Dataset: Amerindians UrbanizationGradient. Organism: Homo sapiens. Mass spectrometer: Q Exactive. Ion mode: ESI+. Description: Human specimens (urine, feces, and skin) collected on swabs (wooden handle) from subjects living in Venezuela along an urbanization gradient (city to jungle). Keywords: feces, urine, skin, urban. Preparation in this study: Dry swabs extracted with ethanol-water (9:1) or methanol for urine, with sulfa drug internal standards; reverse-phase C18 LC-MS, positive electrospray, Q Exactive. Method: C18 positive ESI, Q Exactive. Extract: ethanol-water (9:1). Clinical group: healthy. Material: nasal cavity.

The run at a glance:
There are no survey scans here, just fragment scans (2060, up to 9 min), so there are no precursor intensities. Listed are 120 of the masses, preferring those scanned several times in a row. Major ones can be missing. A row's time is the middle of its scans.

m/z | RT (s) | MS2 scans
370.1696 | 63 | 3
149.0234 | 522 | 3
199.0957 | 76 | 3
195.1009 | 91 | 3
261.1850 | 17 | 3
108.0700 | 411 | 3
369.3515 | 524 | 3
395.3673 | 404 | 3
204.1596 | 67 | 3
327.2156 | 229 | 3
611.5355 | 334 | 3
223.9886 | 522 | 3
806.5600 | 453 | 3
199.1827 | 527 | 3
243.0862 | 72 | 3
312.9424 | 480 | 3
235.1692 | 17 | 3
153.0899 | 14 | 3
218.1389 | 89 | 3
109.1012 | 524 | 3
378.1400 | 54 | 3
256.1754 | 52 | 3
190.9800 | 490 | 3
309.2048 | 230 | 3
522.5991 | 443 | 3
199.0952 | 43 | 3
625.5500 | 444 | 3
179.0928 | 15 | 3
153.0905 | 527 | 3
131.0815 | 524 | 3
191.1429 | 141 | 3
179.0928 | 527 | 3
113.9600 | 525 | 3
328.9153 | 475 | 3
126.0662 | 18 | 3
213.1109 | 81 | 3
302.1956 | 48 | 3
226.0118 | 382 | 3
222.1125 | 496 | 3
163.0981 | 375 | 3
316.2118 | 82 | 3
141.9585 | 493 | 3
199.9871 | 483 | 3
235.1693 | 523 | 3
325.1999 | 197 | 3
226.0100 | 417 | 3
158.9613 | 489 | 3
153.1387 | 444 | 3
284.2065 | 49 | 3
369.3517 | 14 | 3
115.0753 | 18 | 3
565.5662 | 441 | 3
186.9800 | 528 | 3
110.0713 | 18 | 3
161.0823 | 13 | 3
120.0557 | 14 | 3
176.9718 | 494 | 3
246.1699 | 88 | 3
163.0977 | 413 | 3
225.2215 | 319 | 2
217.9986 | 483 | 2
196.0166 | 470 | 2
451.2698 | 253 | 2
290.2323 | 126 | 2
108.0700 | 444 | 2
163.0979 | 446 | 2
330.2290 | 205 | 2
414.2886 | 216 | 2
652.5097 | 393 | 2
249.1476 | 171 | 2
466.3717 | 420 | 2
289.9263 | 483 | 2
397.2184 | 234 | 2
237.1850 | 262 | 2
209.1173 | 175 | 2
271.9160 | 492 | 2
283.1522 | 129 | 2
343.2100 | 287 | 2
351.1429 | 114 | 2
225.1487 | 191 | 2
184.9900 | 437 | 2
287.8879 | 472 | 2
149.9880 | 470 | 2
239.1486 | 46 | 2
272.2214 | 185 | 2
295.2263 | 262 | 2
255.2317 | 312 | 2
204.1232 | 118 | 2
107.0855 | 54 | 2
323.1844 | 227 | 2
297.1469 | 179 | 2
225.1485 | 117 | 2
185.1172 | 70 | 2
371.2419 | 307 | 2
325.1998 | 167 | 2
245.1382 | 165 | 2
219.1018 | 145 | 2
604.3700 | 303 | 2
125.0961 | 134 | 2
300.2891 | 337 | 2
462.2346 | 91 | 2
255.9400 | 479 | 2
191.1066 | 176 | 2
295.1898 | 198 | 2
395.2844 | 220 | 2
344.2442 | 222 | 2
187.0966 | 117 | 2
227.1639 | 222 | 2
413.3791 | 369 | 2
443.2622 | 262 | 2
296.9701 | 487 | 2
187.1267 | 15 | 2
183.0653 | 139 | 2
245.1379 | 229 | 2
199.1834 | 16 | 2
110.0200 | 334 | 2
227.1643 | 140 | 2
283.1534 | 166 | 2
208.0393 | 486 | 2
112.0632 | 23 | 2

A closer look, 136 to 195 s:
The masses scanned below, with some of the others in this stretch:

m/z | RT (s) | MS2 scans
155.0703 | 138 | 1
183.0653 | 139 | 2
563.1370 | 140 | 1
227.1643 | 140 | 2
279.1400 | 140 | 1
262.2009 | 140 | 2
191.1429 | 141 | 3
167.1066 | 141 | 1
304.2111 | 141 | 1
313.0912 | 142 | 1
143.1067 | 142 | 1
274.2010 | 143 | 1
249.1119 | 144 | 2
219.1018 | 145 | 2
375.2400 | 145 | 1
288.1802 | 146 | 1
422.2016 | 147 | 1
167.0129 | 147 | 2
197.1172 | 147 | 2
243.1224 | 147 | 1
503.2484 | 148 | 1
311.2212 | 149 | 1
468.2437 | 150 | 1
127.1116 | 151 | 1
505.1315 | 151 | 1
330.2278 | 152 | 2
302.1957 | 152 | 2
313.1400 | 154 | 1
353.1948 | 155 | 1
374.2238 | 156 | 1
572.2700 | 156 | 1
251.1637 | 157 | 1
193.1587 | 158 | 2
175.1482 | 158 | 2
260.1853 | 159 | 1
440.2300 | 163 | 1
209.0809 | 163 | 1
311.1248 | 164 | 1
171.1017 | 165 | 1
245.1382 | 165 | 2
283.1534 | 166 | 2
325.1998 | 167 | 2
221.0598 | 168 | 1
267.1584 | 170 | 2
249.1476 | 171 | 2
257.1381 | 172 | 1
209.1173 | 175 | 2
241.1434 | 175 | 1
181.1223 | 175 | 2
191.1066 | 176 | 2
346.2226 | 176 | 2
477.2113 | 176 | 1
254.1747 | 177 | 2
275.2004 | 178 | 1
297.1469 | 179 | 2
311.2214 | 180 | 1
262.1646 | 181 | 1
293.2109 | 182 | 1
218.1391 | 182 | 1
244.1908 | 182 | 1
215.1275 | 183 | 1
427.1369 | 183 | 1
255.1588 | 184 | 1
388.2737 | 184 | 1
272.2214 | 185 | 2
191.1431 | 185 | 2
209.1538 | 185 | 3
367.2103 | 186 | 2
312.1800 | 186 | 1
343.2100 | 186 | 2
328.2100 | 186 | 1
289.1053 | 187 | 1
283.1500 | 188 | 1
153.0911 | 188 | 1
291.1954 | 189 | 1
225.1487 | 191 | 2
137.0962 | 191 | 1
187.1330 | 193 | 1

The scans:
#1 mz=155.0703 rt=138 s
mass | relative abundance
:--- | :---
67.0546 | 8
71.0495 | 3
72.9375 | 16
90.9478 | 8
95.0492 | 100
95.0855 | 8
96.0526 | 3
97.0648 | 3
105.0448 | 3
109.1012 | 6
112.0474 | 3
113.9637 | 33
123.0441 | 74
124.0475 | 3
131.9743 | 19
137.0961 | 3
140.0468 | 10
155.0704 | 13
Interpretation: Tentatively Syringol, COc1cccc(OC)c1O (C8H10O3, [M+H]+). Class: Phenols.
Possible structures for C8H10O3 [M+H]+ (probability):
- Syringol, COc1cccc(OC)c1O 53%
- not listed 47%
Peaks:
- 67.0546 = C5H7+ loss of C3H4O3
- 95.0492 = C6H7O+ loss of C2H4O2
- 123.0441 = C7H7O2+ loss of CH4O
- 155.0704 = C8H11O3+ precursor

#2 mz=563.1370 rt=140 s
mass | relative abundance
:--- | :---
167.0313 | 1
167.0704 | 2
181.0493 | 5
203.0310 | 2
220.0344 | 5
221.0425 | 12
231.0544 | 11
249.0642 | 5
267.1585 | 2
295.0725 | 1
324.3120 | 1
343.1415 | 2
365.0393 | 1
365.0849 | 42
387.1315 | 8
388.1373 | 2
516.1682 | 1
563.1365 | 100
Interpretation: [M+Na]+ of C24H28O14; a weak lead is COc1cc(C(=O)OCC2OC(Oc3c(OC)cc(C(=O)O)cc3OC)C(O)C(O)C2O)cc(OC)c1O or something close to it. Class: Tannins.
Peaks:
- 181.0493 = C9H9O4+
- 203.0310 = C9H8NaO4+
- 220.0344 = C9H9NaO5+•
- 221.0425 = C9H10NaO5+
- 563.1365 = C24H28NaO14+ precursor

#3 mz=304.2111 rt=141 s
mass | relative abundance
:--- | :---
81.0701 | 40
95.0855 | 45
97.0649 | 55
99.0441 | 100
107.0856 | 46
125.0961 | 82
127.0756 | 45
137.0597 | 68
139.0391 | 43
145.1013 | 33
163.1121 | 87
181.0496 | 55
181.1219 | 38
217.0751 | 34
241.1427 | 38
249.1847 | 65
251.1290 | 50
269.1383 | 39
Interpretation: Ion formula probably C15H30NO5+. This scan alone may not settle the call.
Peaks:
- 81.0701 = C6H9+
- 95.0855 = C7H11+
- 97.0649 = C6H9O+
- 99.0441 = C5H7O2+
- 107.0856 = C8H11+
- 127.0756 = C7H11O2+
- 137.0597 = C8H9O2+
- 139.0391 = C7H7O3+
- 145.1013 = C11H13+
- 163.1121 = C11H15O+
- 241.1427 = C13H21O4+

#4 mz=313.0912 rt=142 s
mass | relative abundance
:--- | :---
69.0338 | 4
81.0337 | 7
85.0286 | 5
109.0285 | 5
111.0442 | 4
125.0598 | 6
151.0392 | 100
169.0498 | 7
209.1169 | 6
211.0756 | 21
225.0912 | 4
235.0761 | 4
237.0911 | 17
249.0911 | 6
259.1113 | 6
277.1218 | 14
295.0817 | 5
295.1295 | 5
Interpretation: Ion formula probably C14H17O8+.
Peaks:
- 69.0338 = C4H5O+
- 81.0337 = C5H5O+
- 85.0286 = C4H5O2+
- 109.0285 = C6H5O2+
- 125.0598 = C7H9O2+
- 151.0392 = C8H7O3+
- 169.0498 = C8H9O4+
- 295.0817 = C14H15O7+ loss of H2O

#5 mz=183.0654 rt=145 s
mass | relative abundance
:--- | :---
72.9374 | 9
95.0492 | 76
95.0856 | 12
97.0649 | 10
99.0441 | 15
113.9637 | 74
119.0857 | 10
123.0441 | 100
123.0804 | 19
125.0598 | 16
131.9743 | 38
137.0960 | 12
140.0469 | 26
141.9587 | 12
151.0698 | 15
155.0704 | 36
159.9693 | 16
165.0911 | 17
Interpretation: [M+H]+ of C9H10O4; a weak lead is Syringaldehyde, COc1cc(C=O)cc(OC)c1O or something close to it. Class: Phenols.
Possible structures for C9H10O4 [M+H]+ (probability):
- Syringaldehyde, COc1cc(C=O)cc(OC)c1O 10%
- not listed 90%
Peaks:
- 95.0492 = C6H7O+ loss of C3H4O3
- 95.0856 = C7H11+ loss of C2O4
- 97.0649 = C6H9O+ loss of C3H2O3
- 99.0441 = C5H7O2+ loss of C4H4O2
- 123.0441 = C7H7O2+ loss of C2H4O2
- 125.0598 = C7H9O2+ loss of C2H2O2
- 140.0469 = C7H8O3+•
- 155.0704 = C8H11O3+ loss of CO

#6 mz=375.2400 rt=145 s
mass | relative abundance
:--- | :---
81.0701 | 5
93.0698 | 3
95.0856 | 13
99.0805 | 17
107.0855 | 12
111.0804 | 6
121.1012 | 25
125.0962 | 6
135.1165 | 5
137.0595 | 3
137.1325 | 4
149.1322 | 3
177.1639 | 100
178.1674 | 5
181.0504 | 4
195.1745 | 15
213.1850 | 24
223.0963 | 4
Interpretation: [M+H]+ of C19H34O7; a weak lead is Tsangane L 3-glucoside, CC1=C(CCC(C)O)C(C)(C)CC(OC2OC(CO)C(O)C(O)C2O)C1 or something close to it. Class: Prenol lipids.
Possible structures for C19H34O7 [M+H]+ (probability):
- Tsangane L 3-glucoside, CC1=C(CCC(C)O)C(C)(C)CC(OC2OC(CO)C(O)C(O)C2O)C1 33%
- CC1=C(CCC(C)OC2OC(CO)C(O)C(O)C2O)C(C)(C)CC(O)C1 12%
- not listed 55%
Peaks:
- 81.0701 = C6H9+
- 95.0856 = C7H11+
- 99.0805 = C6H11O+
- 107.0855 = C8H11+
- 111.0804 = C7H11O+
- 135.1165 = C10H15+
- 137.1325 = C10H17+
- 177.1639 = C13H21+
- 181.0504 = C9H9O4+
- 195.1745 = C13H23O+
- 213.1850 = C13H25O2+

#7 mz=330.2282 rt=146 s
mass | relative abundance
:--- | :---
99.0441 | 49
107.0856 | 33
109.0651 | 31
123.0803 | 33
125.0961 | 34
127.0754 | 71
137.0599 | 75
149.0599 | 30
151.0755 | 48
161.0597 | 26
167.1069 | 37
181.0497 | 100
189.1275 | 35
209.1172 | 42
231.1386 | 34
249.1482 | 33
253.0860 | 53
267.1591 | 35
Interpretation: Ion formula probably C17H32NO5+. This scan alone may not settle the call.
Possible structures for C17H28O5 [M+NH4]+ (probability):
- Arteether, CCOC1OC2OC3(C)CCC4C(C)CCC(C1C)C24OO3 17%
- not listed 83%
Peaks:
- 99.0441 = C5H7O2+
- 107.0856 = C8H11+
- 109.0651 = C7H9O+
- 127.0754 = C7H11O2+
- 137.0599 = C8H9O2+
- 149.0599 = C9H9O2+
- 151.0755 = C9H11O2+
- 161.0597 = C10H9O2+
- 167.1069 = C10H15O2+
- 181.0497 = C9H9O4+
- 231.1386 = C15H19O2+
- 249.1482 = C15H21O3+
- 267.1591 = C15H23O4+

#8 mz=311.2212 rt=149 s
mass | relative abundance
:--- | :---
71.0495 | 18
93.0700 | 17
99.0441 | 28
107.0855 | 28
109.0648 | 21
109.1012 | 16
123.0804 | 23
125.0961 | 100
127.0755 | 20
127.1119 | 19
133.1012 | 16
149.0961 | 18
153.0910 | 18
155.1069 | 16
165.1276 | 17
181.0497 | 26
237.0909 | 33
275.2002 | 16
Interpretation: A weak lead: FA 18:3;O2, C18H30O4, [M+H]+.
Peaks:
- 71.0495 = C4H7O+
- 93.0700 = C7H9+
- 99.0441 = C5H7O2+
- 107.0855 = C8H11+
- 109.0648 = C7H9O+
- 109.1012 = C8H13+
- 127.0755 = C7H11O2+
- 127.1119 = C8H15O+
- 149.0961 = C10H13O+
- 153.0910 = C9H13O2+
- 155.1069 = C9H15O2+
- 165.1276 = C11H17O+
- 275.2002 = C18H27O2+ loss of 2 H2O

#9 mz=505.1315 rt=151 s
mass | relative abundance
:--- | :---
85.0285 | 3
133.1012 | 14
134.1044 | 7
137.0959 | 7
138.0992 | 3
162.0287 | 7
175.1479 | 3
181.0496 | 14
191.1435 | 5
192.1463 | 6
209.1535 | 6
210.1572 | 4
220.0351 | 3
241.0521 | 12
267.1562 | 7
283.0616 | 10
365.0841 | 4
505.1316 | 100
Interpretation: Likely formula C22H26O12 ([M+Na]+, ion C22H26NaO12+). Class: Tannins. This scan alone may not settle the call.
Possible structures for C22H26O12 [M+Na]+ (probability):
- 4-Hydroxy-2-methoxyphenol 1-O-(6-O-syringoyl)glucoside, COc1cc(O)ccc1OC1OC(COC(=O)c2cc(OC)c(O)c(OC)c2)C(O)C(O)C1O 9%
- COc1cc(OC2OC(COC(=O)c3cc(OC)c(O)c(OC)c3)C(O)C(O)C2O)ccc1O 6%
- not listed 85%
Peaks:
- 85.0285 = C4H5O2+
- 137.0959 = C9H13O+
- 162.0287 = C7H7NaO3+•
- 175.1479 = C13H19+
- 181.0496 = C9H9O4+
- 191.1435 = C13H19O+
- 209.1535 = C13H21O2+
- 220.0351 = C9H9NaO5+•
- 283.0616 = C16H11O5+
- 365.0841 = C15H18NaO9+
- 505.1316 = C22H26NaO12+ precursor

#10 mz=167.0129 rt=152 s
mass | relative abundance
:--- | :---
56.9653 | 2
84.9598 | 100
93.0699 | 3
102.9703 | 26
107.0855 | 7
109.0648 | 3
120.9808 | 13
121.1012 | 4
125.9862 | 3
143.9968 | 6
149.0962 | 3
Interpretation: Likely inorganic or metal-containing ion.

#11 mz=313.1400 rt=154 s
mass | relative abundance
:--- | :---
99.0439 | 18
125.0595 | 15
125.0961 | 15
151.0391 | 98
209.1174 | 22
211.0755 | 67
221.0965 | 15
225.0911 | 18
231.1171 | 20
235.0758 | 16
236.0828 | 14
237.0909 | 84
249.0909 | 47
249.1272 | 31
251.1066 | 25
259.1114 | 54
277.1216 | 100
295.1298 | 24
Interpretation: Neutral losses: H2O to 295.1298.

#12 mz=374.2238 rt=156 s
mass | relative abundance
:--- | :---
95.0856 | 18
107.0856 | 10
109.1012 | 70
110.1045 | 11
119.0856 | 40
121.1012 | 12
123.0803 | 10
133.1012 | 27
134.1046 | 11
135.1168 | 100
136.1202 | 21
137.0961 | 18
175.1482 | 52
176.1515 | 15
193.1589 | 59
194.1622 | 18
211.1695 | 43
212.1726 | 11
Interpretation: Low-mass fragments fit 135.1168 C10H15+, 119.0856 C9H11+, 109.1012 C8H13+, 107.0856 C8H11+, 95.0856 C7H11+.

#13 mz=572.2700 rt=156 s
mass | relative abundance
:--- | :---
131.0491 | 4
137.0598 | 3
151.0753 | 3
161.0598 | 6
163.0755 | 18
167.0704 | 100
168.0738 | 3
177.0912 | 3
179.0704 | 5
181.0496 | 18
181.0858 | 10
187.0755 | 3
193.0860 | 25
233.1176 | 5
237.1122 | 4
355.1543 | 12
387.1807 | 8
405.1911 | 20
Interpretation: [M+NH4]+ of C27H38O12; a weak lead is Ssioriside, COc1cc(CC(CO)C(COC2OCC(O)C(O)C2O)Cc2cc(OC)c(O)c(OC)c2)cc(OC)c1O or something close to it. Class: Lignan glycosides.
Peaks:
- 161.0598 = C10H9O2+
- 163.0755 = C10H11O2+
- 167.0704 = C9H11O3+
- 179.0704 = C10H11O3+
- 181.0496 = C9H9O4+
- 181.0858 = C10H13O3+
- 193.0860 = C11H13O3+
- 233.1176 = C14H17O3+
- 405.1911 = C22H29O7+

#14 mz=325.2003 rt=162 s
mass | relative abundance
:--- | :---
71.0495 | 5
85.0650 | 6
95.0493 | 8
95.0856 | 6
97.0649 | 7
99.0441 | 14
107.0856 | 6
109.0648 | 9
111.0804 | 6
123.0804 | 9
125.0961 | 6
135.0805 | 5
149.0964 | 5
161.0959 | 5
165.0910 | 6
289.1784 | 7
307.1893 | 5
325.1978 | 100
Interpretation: Neutral losses: H2O to 307.1893, 2 H2O to 289.1784. Formula candidates: C18H29O5+ 0.88. If C18H29O5+: peaks explained: 307.1893 C18H27O4+, 289.1784 C18H25O3+, 165.0910 C10H13O2+, 161.0959 C11H13O+, 149.0964 C10H13O+, 135.0805 C9H11O+, 111.0804 C7H11O+, 109.0648 C7H9O+, 107.0856 C8H11+, 99.0441 C5H7O2+, 97.0649 C6H9O+, 95.0856 C7H11+, 95.0493 C6H7O+, 85.0650 C5H9O+, 71.0495 C4H7O+. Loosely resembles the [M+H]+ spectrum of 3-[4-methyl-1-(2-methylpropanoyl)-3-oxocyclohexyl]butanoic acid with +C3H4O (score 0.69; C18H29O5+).

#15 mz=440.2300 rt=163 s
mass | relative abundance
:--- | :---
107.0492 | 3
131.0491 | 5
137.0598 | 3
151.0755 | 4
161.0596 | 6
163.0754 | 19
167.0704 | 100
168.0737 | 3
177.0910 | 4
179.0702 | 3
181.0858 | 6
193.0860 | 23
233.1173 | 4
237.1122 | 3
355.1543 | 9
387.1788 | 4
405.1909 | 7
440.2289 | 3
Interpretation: Tentatively 5,5'-Dimethoxysecoisolariciresinol, COc1cc(CC(CO)C(CO)Cc2cc(OC)c(O)c(OC)c2)cc(OC)c1O (C22H30O8, [M+NH4]+). Class: Dibenzylbutane lignans.
Possible structures for C22H30O8 [M+NH4]+ (probability):
- 5,5'-Dimethoxysecoisolariciresinol, COc1cc(CC(CO)C(CO)Cc2cc(OC)c(O)c(OC)c2)cc(OC)c1O 54%
- not listed 46%
Peaks:
- 131.0491 = C9H7O+
- 161.0596 = C10H9O2+
- 163.0754 = C10H11O2+
- 167.0704 = C9H11O3+
- 177.0910 = C11H13O2+
- 181.0858 = C10H13O3+
- 193.0860 = C11H13O3+
- 233.1173 = C14H17O3+
- 355.1543 = C21H23O5+
- 405.1909 = C22H29O7+ loss of H2O + NH3
- 440.2289 = C22H34NO8+ precursor

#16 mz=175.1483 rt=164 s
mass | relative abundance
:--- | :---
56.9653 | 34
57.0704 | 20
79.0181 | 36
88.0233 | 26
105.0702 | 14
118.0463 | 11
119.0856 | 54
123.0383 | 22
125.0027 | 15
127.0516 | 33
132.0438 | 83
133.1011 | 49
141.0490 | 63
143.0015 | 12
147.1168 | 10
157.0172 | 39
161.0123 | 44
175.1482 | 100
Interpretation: Ion formula probably C13H19+.

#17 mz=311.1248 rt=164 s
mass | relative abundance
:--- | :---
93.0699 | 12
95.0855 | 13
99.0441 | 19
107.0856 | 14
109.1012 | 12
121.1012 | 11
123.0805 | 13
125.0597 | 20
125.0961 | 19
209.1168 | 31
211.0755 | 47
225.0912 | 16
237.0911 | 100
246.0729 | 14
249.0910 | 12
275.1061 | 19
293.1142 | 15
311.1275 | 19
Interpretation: Ion formula probably C14H19N2O6+. This spectrum alone may not be enough to confirm it.

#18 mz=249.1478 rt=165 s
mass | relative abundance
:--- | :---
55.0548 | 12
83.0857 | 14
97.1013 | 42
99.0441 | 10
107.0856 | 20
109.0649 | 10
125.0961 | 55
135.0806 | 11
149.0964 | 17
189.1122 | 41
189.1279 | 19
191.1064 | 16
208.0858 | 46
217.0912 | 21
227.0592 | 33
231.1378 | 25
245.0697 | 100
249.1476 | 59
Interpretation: Composition C15H21O3+; not identified further.
Peaks:
- 55.0548 = C4H7+
- 83.0857 = C6H11+
- 97.1013 = C7H13+
- 99.0441 = C5H7O2+
- 107.0856 = C8H11+
- 109.0649 = C7H9O+
- 135.0806 = C9H11O+
- 149.0964 = C10H13O+
- 189.1279 = C13H17O+ loss of C2H4O2
- 191.1064 = C12H15O2+ loss of C3H6O
- 231.1378 = C15H19O2+ loss of H2O
- 249.1476 = C15H21O3+ precursor

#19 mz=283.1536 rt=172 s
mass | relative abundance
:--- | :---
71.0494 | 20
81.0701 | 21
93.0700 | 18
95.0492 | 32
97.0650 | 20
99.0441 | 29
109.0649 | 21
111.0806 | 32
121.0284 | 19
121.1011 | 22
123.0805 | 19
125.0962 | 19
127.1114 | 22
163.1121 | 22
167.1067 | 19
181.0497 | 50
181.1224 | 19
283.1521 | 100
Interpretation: Composition C15H23O5+; not identified further. This scan alone may not settle the call.
Peaks:
- 71.0494 = C4H7O+
- 81.0701 = C6H9+
- 93.0700 = C7H9+
- 95.0492 = C6H7O+
- 97.0650 = C6H9O+
- 99.0441 = C5H7O2+
- 109.0649 = C7H9O+
- 111.0806 = C7H11O+
- 121.0284 = C7H5O2+
- 127.1114 = C8H15O+
- 163.1121 = C11H15O+
- 167.1067 = C10H15O2+
- 181.0497 = C9H9O4+
- 181.1224 = C11H17O2+
- 283.1521 = C15H23O5+ precursor

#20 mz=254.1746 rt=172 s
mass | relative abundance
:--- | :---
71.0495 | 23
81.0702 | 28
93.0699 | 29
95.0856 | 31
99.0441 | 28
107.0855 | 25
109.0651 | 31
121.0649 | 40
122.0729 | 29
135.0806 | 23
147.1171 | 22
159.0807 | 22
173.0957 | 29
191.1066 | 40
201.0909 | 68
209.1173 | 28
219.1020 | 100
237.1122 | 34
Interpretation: Likely formula C14H20O3 ([M+NH4]+, ion C14H24NO3+).
Peaks:
- 71.0495 = C4H7O+
- 81.0702 = C6H9+
- 93.0699 = C7H9+
- 95.0856 = C7H11+
- 99.0441 = C5H7O2+
- 107.0855 = C8H11+
- 109.0651 = C7H9O+
- 121.0649 = C8H9O+
- 122.0729 = C8H10O+•
- 135.0806 = C9H11O+
- 147.1171 = C11H15+
- 159.0807 = C11H11O+
- 173.0957 = C12H13O+
- 191.1066 = C12H15O2+
- 209.1173 = C12H17O3+ loss of C2H7N

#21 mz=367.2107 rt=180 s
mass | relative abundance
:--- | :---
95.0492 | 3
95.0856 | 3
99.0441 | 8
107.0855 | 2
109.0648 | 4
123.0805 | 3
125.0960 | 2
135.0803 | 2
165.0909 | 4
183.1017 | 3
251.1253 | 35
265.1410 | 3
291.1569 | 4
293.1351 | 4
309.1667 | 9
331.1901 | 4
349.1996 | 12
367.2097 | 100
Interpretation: Reads as magnesium adduct ion (MgC16H36O5Cl+).

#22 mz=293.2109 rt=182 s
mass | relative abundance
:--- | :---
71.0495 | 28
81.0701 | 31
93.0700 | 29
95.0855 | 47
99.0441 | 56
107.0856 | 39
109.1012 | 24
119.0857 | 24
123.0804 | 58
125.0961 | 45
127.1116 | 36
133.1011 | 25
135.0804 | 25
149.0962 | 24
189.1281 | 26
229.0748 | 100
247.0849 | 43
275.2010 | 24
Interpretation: Composition C18H29O3+; not identified further.
Peaks:
- 71.0495 = C4H7O+
- 81.0701 = C6H9+
- 93.0700 = C7H9+
- 95.0855 = C7H11+
- 99.0441 = C5H7O2+
- 107.0856 = C8H11+
- 109.1012 = C8H13+
- 119.0857 = C9H11+
- 127.1116 = C8H15O+
- 135.0804 = C9H11O+
- 149.0962 = C10H13O+
- 189.1281 = C13H17O+
- 275.2010 = C18H27O2+ loss of H2O

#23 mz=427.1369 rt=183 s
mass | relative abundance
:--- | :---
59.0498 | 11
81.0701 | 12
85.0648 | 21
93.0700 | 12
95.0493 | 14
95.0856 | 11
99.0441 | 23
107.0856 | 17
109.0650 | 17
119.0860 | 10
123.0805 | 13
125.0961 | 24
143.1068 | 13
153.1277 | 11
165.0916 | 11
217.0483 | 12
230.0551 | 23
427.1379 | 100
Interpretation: Likely formula C21H24O8 ([M+Na]+, ion C21H24NaO8+).
Peaks:
- 59.0498 = C3H7O+
- 81.0701 = C6H9+
- 85.0648 = C5H9O+
- 93.0700 = C7H9+
- 95.0493 = C6H7O+
- 95.0856 = C7H11+
- 99.0441 = C5H7O2+
- 107.0856 = C8H11+
- 109.0650 = C7H9O+
- 119.0860 = C9H11+
- 143.1068 = C8H15O2+
- 153.1277 = C10H17O+
- 165.0916 = C10H13O2+
- 217.0483 = C10H10NaO4+
- 230.0551 = C11H11NaO4+•
- 427.1379 = C21H24NaO8+ precursor

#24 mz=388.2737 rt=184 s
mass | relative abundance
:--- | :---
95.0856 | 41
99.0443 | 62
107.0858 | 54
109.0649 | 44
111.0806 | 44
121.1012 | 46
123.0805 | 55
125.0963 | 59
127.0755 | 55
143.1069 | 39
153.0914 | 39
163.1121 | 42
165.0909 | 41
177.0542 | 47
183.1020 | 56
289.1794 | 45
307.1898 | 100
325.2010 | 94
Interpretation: Low-mass fragments fit 163.1121 C11H15O+, 107.0858 C8H11+, 95.0856 C7H11+.

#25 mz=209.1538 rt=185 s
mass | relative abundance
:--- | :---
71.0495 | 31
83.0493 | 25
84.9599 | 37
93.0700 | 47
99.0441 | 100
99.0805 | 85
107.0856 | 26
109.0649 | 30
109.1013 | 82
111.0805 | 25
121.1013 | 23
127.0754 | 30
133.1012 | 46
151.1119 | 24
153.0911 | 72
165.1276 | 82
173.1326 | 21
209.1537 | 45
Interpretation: Likely formula C13H20O2 ([M+H]+, ion C13H21O2+).
Peaks:
- 71.0495 = C4H7O+
- 83.0493 = C5H7O+
- 93.0700 = C7H9+
- 99.0441 = C5H7O2+
- 99.0805 = C6H11O+
- 107.0856 = C8H11+
- 109.0649 = C7H9O+
- 109.1013 = C8H13+
- 111.0805 = C7H11O+ loss of C6H10O
- 127.0754 = C7H11O2+ loss of C6H10
- 151.1119 = C10H15O+ loss of C3H6O
- 153.0911 = C9H13O2+ loss of C4H8
- 165.1276 = C11H17O+ loss of C2H4O
- 173.1326 = C13H17+ loss of 2 H2O
- 209.1537 = C13H21O2+ precursor

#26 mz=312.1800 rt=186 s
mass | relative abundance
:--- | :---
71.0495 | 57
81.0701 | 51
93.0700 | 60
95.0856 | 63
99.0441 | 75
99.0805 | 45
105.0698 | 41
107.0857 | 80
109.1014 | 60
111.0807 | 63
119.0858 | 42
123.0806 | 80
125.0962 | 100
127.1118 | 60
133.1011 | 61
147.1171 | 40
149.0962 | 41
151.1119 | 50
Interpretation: Ion formula probably C16H26NO5+. This scan alone may not settle the call.
Peaks:
- 71.0495 = C4H7O+
- 81.0701 = C6H9+
- 93.0700 = C7H9+
- 95.0856 = C7H11+
- 99.0441 = C5H7O2+
- 99.0805 = C6H11O+
- 105.0698 = C8H9+
- 107.0857 = C8H11+
- 109.1014 = C8H13+
- 111.0807 = C7H11O+
- 119.0858 = C9H11+
- 127.1118 = C8H15O+
- 147.1171 = C11H15+
- 149.0962 = C10H13O+
- 151.1119 = C10H15O+

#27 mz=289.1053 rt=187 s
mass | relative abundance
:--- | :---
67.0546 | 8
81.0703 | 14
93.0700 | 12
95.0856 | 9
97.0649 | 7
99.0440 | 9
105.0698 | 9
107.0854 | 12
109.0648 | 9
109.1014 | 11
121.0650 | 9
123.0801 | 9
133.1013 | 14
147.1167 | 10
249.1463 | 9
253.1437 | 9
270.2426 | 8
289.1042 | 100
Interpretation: Likely formula C14H18O5 ([M+Na]+, ion C14H18NaO5+).
Peaks:
- 67.0546 = C5H7+
- 81.0703 = C6H9+
- 93.0700 = C7H9+
- 95.0856 = C7H11+
- 97.0649 = C6H9O+
- 99.0440 = C5H7O2+
- 105.0698 = C8H9+
- 107.0854 = C8H11+
- 109.0648 = C7H9O+
- 109.1014 = C8H13+
- 121.0650 = C8H9O+
- 147.1167 = C11H15+
- 289.1042 = C14H18NaO5+ precursor

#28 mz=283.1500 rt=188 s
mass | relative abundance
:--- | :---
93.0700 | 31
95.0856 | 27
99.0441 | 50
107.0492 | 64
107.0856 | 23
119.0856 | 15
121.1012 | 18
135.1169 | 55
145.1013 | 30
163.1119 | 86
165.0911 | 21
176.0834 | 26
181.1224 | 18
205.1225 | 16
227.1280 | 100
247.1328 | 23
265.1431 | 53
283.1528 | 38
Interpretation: Low-mass fragments fit 145.1013 C11H13+, 119.0856 C9H11+, 107.0856 C8H11+, 95.0856 C7H11+, 93.0700 C7H9+. Formula candidates: C13H24NaO5+ 0.11.

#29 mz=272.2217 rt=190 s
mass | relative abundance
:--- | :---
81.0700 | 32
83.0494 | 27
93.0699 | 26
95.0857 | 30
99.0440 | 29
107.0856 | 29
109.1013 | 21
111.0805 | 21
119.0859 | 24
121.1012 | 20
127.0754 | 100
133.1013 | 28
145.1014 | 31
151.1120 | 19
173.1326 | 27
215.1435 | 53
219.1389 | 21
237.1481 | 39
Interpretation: Likely formula C15H26O3 ([M+NH4]+, ion C15H30NO3+).
Peaks:
- 81.0700 = C6H9+
- 83.0494 = C5H7O+
- 93.0699 = C7H9+
- 95.0857 = C7H11+
- 99.0440 = C5H7O2+
- 107.0856 = C8H11+
- 109.1013 = C8H13+
- 111.0805 = C7H11O+
- 119.0859 = C9H11+
- 127.0754 = C7H11O2+
- 145.1014 = C11H13+
- 173.1326 = C13H17+

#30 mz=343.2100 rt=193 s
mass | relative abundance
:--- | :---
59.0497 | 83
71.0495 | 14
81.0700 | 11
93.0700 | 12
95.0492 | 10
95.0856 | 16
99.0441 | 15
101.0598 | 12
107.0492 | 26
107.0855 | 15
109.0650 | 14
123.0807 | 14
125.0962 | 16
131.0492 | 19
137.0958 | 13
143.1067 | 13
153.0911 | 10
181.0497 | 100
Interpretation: Likely formula C18H30O6 ([M+H]+, ion C18H31O6+). This scan alone may not settle the call.
Peaks:
- 59.0497 = C3H7O+
- 71.0495 = C4H7O+
- 81.0700 = C6H9+
- 93.0700 = C7H9+
- 95.0492 = C6H7O+
- 95.0856 = C7H11+
- 99.0441 = C5H7O2+
- 101.0598 = C5H9O2+
- 107.0492 = C7H7O+
- 107.0855 = C8H11+
- 109.0650 = C7H9O+
- 131.0492 = C9H7O+
- 137.0958 = C9H13O+
- 143.1067 = C8H15O2+
- 153.0911 = C9H13O2+
- 181.0497 = C9H9O4+

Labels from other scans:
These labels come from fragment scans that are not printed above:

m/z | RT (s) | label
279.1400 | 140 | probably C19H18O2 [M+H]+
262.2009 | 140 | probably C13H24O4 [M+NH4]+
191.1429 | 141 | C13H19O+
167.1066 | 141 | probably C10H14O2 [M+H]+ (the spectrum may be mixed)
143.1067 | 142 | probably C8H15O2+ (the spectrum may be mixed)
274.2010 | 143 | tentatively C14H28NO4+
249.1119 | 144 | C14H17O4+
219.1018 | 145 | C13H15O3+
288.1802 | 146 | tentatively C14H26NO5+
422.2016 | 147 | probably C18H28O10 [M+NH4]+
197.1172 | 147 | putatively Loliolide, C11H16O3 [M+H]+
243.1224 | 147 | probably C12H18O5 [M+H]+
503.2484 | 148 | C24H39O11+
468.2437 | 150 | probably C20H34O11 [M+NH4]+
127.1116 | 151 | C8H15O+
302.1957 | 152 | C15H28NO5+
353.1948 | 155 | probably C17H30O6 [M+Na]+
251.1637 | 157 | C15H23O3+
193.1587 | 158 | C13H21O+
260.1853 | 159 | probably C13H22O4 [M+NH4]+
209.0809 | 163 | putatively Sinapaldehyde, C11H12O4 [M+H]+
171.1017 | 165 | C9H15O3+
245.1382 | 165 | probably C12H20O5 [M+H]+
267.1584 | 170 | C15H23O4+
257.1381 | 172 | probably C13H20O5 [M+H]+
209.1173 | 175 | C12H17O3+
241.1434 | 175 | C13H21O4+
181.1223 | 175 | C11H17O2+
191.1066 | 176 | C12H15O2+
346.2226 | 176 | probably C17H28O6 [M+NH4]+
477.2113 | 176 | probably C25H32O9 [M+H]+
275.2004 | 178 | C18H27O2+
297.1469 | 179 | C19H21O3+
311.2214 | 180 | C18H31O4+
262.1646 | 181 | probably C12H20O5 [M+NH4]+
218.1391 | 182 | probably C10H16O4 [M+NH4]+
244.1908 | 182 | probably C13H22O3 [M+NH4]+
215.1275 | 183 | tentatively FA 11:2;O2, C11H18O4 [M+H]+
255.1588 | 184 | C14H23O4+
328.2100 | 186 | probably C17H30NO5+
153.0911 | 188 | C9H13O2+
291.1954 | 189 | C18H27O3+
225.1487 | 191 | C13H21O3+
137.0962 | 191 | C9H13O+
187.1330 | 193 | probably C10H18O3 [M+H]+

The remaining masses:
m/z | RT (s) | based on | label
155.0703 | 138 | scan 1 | tentatively Syringol, C8H10O3 [M+H]+
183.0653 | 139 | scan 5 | tentatively Syringaldehyde or an isomer, C9H10O4 [M+H]+
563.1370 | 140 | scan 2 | tentatively COc1cc(C(=O)OCC2OC(Oc3c(OC)cc(C(=O)O)cc3OC)C(O)C(O)C2O)cc(OC)c1O or an isomer, C24H28O14 [M+Na]+
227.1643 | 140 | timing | probably [M+H-H2O]+ of the molecule that gives 262.2009 (C13H24O4)
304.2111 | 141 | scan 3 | tentatively C15H30NO5+
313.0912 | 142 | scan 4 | tentatively C14H17O8+
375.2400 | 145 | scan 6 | tentatively Tsangane L 3-glucoside or an isomer, C19H34O7 [M+H]+
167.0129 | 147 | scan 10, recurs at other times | probably an inorganic or metal-containing ion (perhaps background, or a peak's tail)
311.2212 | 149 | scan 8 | tentatively FA 18:3;O2, C18H30O4 [M+H]+
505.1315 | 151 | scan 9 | probably C22H26O12 [M+Na]+
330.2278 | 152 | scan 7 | tentatively C17H32NO5+
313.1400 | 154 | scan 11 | unlabelled
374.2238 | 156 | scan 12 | unlabelled
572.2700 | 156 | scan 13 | tentatively Ssioriside or an isomer, C27H38O12 [M+NH4]+
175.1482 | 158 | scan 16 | tentatively C13H19+
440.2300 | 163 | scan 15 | tentatively 5,5'-Dimethoxysecoisolariciresinol, C22H30O8 [M+NH4]+
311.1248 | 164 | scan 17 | tentatively C14H19N2O6+
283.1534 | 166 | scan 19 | probably C15H23O5+
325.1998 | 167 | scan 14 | unlabelled
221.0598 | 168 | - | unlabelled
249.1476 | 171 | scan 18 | C15H21O3+
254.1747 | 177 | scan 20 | probably C14H20O3 [M+NH4]+
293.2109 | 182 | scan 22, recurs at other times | C18H29O3+ (perhaps background, or a peak's tail)
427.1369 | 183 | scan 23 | probably C21H24O8 [M+Na]+
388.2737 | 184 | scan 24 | unlabelled
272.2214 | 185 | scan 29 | probably C15H26O3 [M+NH4]+
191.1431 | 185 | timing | probably [M+H-2H2O]+ of the molecule that gives 244.1908 (C13H22O3)
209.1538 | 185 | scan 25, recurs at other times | probably C13H20O2 [M+H]+ (perhaps background, or a peak's tail)
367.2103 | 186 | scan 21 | probably a magnesium adduct ion
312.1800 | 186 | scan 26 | tentatively C16H26NO5+
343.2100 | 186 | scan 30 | probably C18H30O6 [M+H]+
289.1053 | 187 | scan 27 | probably C14H18O5 [M+Na]+
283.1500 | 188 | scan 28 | unlabelled

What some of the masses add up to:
- At 140 s, 2 masses probably come from one molecule, C13H24O4: 262.2009 [M+NH4]+ and 227.1643 [M+H-H2O]+.
- At 182 s, 2 masses probably come from one molecule, C13H22O3: 244.1908 [M+NH4]+ and 191.1431 [M+H-2H2O]+.